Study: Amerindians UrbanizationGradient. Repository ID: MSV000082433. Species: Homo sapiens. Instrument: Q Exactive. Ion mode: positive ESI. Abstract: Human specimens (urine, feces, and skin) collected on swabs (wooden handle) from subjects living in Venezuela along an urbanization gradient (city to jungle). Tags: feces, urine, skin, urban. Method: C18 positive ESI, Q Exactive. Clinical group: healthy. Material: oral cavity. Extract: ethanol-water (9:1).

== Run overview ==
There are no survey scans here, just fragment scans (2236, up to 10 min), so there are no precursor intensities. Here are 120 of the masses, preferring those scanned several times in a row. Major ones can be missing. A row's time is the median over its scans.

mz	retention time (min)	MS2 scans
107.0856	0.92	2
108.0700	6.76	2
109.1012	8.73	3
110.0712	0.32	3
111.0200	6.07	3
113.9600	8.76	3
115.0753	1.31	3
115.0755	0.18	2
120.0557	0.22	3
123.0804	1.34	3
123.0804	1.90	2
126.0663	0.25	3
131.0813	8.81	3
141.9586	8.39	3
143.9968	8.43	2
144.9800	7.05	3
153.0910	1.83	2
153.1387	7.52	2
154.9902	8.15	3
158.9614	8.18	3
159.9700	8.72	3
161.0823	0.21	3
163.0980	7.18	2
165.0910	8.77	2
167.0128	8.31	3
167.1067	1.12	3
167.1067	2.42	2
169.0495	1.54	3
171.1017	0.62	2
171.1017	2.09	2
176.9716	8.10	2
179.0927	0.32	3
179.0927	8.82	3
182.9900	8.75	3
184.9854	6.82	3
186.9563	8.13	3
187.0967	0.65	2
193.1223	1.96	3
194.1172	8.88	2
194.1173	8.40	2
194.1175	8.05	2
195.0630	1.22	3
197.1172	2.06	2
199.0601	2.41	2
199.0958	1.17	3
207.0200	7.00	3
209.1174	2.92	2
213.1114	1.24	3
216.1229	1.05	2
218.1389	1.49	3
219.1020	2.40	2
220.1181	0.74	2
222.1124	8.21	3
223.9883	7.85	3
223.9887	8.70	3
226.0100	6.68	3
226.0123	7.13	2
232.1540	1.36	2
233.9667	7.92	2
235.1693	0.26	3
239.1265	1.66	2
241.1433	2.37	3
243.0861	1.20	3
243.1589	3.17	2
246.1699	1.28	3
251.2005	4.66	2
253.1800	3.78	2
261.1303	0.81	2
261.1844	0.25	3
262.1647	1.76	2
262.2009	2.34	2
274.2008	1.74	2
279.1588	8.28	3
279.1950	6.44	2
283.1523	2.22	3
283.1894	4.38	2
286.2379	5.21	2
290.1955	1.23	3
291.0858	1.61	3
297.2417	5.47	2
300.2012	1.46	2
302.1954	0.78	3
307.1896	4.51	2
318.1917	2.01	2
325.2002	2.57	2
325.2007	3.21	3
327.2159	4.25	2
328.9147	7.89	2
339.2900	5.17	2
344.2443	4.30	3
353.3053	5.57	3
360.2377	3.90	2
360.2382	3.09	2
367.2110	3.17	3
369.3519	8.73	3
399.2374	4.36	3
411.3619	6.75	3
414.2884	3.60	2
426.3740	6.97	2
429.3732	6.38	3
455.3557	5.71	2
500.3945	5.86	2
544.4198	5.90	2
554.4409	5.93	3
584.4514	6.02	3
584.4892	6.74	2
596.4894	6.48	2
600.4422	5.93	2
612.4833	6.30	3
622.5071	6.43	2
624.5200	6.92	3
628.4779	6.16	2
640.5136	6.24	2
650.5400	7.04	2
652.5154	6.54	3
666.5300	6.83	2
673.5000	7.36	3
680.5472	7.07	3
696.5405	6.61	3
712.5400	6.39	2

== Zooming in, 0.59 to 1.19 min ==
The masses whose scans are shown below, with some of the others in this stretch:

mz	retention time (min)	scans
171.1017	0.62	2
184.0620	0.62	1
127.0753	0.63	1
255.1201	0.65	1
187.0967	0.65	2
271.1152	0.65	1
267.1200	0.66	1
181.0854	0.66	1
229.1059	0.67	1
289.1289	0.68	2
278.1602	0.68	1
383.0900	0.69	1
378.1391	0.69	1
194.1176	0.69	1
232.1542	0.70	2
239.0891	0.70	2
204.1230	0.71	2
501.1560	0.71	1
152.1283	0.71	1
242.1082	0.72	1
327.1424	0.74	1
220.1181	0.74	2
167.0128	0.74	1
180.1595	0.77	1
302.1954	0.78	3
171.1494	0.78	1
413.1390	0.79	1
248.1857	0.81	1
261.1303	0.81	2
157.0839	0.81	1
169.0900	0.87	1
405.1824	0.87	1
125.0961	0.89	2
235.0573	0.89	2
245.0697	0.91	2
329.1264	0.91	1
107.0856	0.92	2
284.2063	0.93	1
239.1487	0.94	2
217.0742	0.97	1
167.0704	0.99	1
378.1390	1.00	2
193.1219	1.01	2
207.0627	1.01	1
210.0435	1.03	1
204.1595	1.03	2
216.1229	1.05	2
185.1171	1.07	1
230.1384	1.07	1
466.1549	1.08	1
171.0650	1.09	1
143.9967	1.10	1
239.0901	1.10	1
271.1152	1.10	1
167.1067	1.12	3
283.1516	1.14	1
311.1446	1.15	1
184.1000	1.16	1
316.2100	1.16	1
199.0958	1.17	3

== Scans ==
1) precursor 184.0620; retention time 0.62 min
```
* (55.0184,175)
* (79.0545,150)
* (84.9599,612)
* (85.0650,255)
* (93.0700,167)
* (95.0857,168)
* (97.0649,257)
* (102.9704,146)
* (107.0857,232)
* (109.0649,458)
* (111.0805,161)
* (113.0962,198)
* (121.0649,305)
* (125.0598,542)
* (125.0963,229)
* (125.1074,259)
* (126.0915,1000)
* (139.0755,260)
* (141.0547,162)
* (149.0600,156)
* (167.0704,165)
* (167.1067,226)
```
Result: Neutral losses: C5H7NO3 to 55.0184. Low-mass fragments fit 107.0857 C8H11+, 95.0857 C7H11+, 93.0700 C7H9+, 85.0650 C5H9O+, 79.0545 C6H7+, 55.0184 C3H3O+. Formula: undetermined. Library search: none.

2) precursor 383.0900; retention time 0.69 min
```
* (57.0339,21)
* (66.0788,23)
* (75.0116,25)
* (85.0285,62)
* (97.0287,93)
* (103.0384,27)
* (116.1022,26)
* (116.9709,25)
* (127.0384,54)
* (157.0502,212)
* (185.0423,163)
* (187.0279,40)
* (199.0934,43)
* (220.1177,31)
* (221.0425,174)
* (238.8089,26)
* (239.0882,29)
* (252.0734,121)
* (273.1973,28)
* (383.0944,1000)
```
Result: Ranked ion formulas (unconfirmed): C16H19N2O7S+ 0.55. If right, neutral C16H18N2O7S, [M+H]+. Under C16H19N2O7S+: fragments: 221.0425 C15H9S+, 187.0279 C4H11O6S+, 185.0423 C12H9S+, 157.0502 C7H9O4+, 127.0384 C6H7O3+, 103.0384 C4H7O3+, 97.0287 C5H5O2+, 85.0285 C4H5O2+, 57.0339 C3H5O+. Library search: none.

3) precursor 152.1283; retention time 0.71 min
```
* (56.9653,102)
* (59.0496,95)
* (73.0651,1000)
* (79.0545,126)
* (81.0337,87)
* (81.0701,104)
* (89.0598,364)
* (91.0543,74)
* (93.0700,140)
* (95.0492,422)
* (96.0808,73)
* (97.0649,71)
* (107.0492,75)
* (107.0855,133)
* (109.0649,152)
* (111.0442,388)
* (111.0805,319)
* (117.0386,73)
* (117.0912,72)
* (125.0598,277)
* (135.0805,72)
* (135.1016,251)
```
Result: [M+NH4]+ of C6H14O3; best candidate, uncertain: 2-(2-Ethoxyethoxy)ethanol, CCOCCOCCO.

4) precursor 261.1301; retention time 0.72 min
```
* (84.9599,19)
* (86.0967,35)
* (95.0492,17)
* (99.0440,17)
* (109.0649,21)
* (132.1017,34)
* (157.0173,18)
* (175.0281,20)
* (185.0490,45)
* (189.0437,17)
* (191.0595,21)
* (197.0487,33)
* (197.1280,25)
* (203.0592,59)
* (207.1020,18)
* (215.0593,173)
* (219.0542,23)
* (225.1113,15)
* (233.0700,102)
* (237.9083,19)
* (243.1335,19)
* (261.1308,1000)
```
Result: Formula: undetermined. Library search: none.

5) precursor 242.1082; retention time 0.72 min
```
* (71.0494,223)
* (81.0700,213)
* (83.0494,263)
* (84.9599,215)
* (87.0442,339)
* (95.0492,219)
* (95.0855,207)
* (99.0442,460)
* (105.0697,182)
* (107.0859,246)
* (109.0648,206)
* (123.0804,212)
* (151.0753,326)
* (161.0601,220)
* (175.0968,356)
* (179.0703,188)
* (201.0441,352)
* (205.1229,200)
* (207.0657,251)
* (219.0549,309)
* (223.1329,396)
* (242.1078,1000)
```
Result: Formula: undetermined. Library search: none.

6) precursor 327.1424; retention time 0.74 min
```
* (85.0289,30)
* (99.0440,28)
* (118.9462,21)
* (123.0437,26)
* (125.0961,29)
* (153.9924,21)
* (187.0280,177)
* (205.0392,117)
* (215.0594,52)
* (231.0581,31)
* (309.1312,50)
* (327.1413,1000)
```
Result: Neutral losses: H2O to 309.1312. Low-mass fragments fit 85.0289 C4H5O2+. Formula: undetermined. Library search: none.

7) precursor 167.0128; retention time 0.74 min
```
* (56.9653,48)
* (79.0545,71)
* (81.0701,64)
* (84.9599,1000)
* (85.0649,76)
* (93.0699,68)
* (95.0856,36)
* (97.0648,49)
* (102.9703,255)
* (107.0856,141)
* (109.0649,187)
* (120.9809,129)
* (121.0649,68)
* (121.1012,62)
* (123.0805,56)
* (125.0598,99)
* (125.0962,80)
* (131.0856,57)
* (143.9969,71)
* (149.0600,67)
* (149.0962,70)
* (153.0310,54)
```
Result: Likely calcium adduct ion: CaC5H7N2O2+. Estimated probability 0.54.

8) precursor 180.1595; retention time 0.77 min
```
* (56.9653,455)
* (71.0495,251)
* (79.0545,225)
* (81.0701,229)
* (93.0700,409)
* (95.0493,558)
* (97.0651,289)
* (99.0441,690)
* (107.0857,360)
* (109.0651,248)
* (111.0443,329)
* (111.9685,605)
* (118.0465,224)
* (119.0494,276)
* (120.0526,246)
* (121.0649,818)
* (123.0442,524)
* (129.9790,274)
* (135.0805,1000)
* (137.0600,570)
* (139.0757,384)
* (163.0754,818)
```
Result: Tentative composition C8H22NO3+. Another ion of the same compound would help confirm this. Some main peaks are unassigned, so the spectrum may be mixed.

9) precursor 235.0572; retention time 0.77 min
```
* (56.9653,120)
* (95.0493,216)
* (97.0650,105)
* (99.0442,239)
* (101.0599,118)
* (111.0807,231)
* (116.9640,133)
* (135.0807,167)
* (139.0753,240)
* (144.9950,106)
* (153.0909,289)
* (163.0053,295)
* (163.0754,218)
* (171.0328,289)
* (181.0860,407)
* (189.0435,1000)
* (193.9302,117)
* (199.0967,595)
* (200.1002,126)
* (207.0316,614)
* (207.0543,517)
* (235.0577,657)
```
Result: Tentative composition C10H12NaO5+. This scan alone may not settle the call. Some main peaks are unassigned, so the spectrum may be mixed.

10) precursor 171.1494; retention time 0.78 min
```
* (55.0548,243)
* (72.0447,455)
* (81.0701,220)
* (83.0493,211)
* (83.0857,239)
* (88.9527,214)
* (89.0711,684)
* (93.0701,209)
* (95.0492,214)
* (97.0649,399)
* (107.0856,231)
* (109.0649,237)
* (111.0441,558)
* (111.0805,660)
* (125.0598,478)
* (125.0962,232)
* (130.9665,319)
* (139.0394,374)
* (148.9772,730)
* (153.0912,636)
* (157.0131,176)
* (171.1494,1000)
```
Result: Ion C9H19N2O+, likely [M+H]+ of C9H18N2O; structure open. This scan alone may not settle the call. Estimated probability 0.92.
Ranked candidates for C9H18N2O [M+H]+: 3-Cyclohexyl-1,1-dimethylurea, CN(C)C(=O)NC1CCCCC1 11%; something else 89%
Peaks: 55.0548 C4H7+; 72.0447 C3H6NO+ (C6H13N lost); 81.0701 C6H9+ (C3H10N2O lost); 83.0493 C5H7O+ (C4H12N2 lost); 83.0857 C6H11+ (C3H8N2O lost); 89.0711 C3H9N2O+ (C6H10 lost); 93.0701 C7H9+; 97.0649 C6H9O+ (C3H10N2 lost); 107.0856 C8H11+; 111.0805 C7H11O+ (C2H8N2 lost); 171.1494 precursor

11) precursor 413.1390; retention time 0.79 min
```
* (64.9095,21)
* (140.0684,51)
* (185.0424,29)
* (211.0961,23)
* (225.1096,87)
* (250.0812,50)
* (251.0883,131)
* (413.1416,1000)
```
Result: Ion C17H26NaO10+, likely [M+Na]+ of C17H26O10; structure open. Estimated probability 0.82.
Ranked candidates for C17H26O10 [M+Na]+: COc1cc(CC(O)CO)cc(OC)c1OC1OC(CO)C(O)C(O)C1O 51%; something else 49%
Peaks: 185.0424 C6H10NaO5+; 211.0961 C11H15O4+; 225.1096 C10H18NaO4+; 250.0812 C11H15NaO5+•; 251.0883 C11H16NaO5+; 413.1416 precursor

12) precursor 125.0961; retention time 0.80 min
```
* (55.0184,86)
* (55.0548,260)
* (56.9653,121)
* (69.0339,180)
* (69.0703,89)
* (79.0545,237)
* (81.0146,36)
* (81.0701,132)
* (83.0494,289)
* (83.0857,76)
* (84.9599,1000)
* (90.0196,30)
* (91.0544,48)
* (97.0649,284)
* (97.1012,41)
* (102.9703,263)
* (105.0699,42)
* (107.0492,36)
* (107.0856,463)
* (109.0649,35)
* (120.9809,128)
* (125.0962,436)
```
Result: Ion C8H13O+, likely [M+H]+ of C8H12O; structure open. Estimated probability 0.84.
Peaks: 55.0184 C3H3O+ (C5H10 lost); 55.0548 C4H7+ (C4H6O lost); 69.0339 C4H5O+ (C4H8 lost); 69.0703 C5H9+ (C3H4O lost); 79.0545 C6H7+ (C2H6O lost); 81.0701 C6H9+ (C2H4O lost); 83.0494 C5H7O+ (C3H6 lost); 83.0857 C6H11+ (C2H2O lost); 91.0544 C7H7+; 97.0649 C6H9O+ (C2H4 lost); 97.1012 C7H13+ (CO lost); 107.0856 C8H11+ (H2O lost)

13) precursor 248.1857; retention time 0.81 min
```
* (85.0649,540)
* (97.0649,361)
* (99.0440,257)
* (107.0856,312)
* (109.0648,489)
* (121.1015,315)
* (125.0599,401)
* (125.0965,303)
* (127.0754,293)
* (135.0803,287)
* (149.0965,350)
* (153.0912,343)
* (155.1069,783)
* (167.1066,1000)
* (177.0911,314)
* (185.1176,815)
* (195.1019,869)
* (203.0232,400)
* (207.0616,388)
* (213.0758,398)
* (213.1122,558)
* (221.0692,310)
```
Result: Ion C12H26NO4+, likely [M+NH4]+ of C12H22O4; structure open. Estimated probability 0.88.
Peaks: 85.0649 C5H9O+; 97.0649 C6H9O+; 99.0440 C5H7O2+; 107.0856 C8H11+; 109.0648 C7H9O+; 125.0599 C7H9O2+; 127.0754 C7H11O2+; 153.0912 C9H13O2+; 155.1069 C9H15O2+; 167.1066 C10H15O2+; 185.1176 C10H17O3+

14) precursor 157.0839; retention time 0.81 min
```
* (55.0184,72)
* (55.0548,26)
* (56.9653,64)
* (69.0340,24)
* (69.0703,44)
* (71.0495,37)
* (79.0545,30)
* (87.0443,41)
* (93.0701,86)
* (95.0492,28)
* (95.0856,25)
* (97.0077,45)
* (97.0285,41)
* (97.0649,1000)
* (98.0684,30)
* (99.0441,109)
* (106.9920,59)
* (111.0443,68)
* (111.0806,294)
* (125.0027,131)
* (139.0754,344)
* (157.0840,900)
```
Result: Tentative composition C6H14NaO3+. This scan alone may not settle the call. Estimated probability 0.77.
Peaks: 55.0184 C3H3O+; 69.0703 C5H9+; 87.0443 C4H7O2+; 97.0649 C6H9O+; 157.0840 precursor

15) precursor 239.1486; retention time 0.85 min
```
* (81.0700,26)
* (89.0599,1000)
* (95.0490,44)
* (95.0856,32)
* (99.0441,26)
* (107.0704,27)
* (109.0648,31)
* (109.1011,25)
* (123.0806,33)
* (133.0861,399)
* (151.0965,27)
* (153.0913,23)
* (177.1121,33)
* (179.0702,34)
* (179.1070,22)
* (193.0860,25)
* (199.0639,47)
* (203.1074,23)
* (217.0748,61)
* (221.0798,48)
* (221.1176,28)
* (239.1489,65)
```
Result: Likely pentaethylene glycol, OCCOCCOCCOCCOCCO (C10H22O6, [M+H]+). Estimated probability 0.86. Class: Organooxygen compounds.
Ranked candidates for C10H22O6 [M+H]+: pentaethylene glycol, OCCOCCOCCOCCOCCO 86%; something else 14%
Peaks: 89.0599 C4H9O2+ (*CCOCCO); 95.0490 C6H7O+; 239.1489 precursor

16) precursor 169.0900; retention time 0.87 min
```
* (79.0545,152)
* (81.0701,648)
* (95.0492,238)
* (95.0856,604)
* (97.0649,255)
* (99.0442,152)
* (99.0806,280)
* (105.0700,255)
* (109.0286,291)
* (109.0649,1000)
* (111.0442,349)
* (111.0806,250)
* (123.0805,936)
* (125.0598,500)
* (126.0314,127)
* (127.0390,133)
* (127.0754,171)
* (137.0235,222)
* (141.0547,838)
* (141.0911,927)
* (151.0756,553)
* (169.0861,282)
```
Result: Formula: undetermined. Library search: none.

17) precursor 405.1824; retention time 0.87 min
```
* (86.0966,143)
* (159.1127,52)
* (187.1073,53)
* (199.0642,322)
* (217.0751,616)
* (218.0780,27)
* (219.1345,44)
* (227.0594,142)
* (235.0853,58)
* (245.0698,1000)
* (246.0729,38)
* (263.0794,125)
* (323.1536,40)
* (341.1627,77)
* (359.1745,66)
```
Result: Low-mass fragments fit 86.0966 C5H12N+. Ranked ion formulas (unconfirmed): C21H26FN2O5+ 0.43. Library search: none.

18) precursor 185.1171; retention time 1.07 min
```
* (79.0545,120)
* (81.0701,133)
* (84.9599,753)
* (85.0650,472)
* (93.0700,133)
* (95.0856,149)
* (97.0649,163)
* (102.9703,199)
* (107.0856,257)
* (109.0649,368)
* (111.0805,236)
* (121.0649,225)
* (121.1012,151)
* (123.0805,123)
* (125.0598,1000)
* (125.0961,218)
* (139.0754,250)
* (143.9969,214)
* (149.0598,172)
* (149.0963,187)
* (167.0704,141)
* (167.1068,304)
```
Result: Ion C10H17O3+, likely [M+H]+ of C10H16O3; structure open. Estimated probability 0.84.
Peaks: 79.0545 C6H7+; 81.0701 C6H9+; 85.0650 C5H9O+; 93.0700 C7H9+ (C3H8O3 lost); 95.0856 C7H11+ (C3H6O3 lost); 97.0649 C6H9O+ (C4H8O2 lost); 107.0856 C8H11+ (C2H6O3 lost); 109.0649 C7H9O+ (C3H8O2 lost); 111.0805 C7H11O+ (C3H6O2 lost); 121.0649 C8H9O+; 125.0598 C7H9O2+ (C3H8O lost); 139.0754 C8H11O2+ (C2H6O lost); 167.1068 C10H15O2+ (H2O lost)

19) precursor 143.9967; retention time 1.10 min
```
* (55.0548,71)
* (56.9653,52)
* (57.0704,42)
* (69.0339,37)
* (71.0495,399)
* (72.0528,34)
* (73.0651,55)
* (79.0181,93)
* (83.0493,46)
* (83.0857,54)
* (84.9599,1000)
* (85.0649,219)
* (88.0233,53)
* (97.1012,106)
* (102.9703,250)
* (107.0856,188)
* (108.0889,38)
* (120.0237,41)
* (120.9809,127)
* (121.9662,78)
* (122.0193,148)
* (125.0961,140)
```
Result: Likely calcium adduct ion: CaC3H6NO3+. Estimated probability 0.54.

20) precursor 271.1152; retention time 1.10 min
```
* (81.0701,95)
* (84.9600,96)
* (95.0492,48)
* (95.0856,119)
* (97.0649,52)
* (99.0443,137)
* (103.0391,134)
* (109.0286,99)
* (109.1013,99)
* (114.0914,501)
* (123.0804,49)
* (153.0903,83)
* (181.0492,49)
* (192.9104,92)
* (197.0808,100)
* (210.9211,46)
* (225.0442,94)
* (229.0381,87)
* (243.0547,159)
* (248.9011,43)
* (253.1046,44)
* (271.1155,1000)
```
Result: Tentative composition C11H20NaO6+. This scan alone may not settle the call.

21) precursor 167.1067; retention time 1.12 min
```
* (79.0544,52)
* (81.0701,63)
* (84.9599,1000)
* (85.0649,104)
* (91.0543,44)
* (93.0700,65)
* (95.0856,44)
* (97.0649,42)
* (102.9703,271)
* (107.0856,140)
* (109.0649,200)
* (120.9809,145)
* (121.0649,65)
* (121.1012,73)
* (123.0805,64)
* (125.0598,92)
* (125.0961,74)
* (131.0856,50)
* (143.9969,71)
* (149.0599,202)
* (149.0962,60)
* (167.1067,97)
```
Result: Elutes with scan 18, and the two masses fit one molecule, C10H16O3, as [M+H]+ there and [M+H-H2O]+ here. The ion is then C10H15O2+.

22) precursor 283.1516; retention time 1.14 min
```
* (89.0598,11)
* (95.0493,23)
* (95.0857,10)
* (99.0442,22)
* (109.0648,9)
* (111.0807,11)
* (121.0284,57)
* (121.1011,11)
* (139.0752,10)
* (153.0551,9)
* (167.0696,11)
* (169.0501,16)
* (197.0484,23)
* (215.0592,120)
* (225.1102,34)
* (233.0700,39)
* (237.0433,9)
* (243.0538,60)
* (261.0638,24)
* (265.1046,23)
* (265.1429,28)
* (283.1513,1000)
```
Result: Ion C13H24NaO5+, likely [M+Na]+ of C13H24O5; structure open.

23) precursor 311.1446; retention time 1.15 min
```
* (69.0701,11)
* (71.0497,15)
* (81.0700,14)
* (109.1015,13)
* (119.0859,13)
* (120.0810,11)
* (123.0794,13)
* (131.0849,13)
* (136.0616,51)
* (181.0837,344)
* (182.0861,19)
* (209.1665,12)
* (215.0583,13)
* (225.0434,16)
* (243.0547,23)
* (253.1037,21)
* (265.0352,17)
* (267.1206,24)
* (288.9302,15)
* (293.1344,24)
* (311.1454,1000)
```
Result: Tentative composition C14H24NaO6+. This scan alone may not settle the call. Estimated probability 0.70.
Peaks: 71.0497 C4H7O+; 81.0700 C6H9+; 181.0837 C8H14NaO3+; 253.1037 C11H18NaO5+ (C3H6O lost); 267.1206 C12H20NaO5+ (C2H4O lost); 311.1454 precursor

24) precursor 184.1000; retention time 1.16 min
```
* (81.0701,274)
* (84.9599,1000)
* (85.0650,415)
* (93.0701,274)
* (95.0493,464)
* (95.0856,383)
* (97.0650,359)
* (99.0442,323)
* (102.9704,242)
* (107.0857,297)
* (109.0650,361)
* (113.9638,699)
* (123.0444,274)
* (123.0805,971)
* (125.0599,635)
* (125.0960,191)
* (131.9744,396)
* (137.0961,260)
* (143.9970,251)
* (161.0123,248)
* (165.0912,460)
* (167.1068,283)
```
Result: Low-mass fragments fit 107.0857 C8H11+. Formula: undetermined. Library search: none.

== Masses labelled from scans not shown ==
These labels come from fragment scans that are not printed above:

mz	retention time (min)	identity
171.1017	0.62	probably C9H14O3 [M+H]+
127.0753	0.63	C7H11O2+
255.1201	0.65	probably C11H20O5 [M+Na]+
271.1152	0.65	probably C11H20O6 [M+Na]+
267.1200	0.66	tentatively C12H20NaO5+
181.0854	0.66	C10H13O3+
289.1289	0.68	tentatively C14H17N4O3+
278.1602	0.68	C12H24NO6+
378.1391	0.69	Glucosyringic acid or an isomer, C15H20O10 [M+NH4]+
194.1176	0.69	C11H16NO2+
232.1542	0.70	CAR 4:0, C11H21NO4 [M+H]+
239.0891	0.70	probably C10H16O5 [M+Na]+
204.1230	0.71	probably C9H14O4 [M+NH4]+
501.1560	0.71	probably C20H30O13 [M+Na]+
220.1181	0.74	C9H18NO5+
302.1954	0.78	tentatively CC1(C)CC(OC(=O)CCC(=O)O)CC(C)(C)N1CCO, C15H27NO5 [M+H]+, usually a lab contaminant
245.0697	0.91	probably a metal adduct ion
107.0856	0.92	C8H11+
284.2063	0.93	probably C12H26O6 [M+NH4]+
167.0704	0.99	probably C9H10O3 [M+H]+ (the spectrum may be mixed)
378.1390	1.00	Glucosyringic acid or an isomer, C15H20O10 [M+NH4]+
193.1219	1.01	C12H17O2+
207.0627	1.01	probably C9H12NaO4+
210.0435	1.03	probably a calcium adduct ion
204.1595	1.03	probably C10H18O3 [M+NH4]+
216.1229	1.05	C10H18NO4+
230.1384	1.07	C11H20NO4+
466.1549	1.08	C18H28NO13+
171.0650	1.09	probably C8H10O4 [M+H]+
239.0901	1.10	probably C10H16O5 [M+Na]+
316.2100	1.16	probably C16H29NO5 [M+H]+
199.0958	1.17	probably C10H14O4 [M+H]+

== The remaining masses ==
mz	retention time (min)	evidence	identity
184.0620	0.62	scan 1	unassigned
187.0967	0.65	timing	probably [M+H]+ of the molecule that gives 204.1230 (C9H14O4)
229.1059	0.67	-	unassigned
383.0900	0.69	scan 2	unassigned
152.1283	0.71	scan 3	tentatively 2-(2-Ethoxyethoxy)ethanol, C6H14O3 [M+NH4]+, usually a lab contaminant
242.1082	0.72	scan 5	unassigned
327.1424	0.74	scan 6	unassigned
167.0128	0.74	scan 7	probably a calcium adduct ion
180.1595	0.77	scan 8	tentatively C8H22NO3+ (the spectrum may be mixed)
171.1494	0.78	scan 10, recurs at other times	probably C9H18N2O [M+H]+ (perhaps background, or a peak's tail)
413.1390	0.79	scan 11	probably C17H26O10 [M+Na]+
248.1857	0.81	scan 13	probably C12H22O4 [M+NH4]+
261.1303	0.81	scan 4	unassigned
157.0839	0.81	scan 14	tentatively C6H14NaO3+
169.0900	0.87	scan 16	unassigned
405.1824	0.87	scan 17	unassigned
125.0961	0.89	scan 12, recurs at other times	probably C8H12O [M+H]+ (perhaps background, or a peak's tail)
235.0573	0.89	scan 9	tentatively C10H12NaO5+ (the spectrum may be mixed)
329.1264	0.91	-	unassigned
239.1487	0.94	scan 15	likely pentaethylene glycol, C10H22O6 [M+H]+, usually a lab contaminant
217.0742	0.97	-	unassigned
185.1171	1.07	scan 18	probably C10H16O3 [M+H]+
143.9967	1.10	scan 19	probably a calcium adduct ion
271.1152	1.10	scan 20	tentatively C11H20NaO6+
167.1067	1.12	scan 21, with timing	probably [M+H-H2O]+ of the molecule that gives 185.1171 (C10H16O3)
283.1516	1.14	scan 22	probably C13H24O5 [M+Na]+
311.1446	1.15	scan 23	tentatively C14H24NaO6+
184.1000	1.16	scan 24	unassigned

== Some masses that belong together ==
- At 0.71 min, 2 masses probably come from one molecule, C9H14O4: 204.1230 [M+NH4]+ and 187.0967 [M+H]+.
- At 1.07 min, 2 masses probably come from one molecule, C10H16O3: 185.1171 [M+H]+ and 167.1067 [M+H-H2O]+.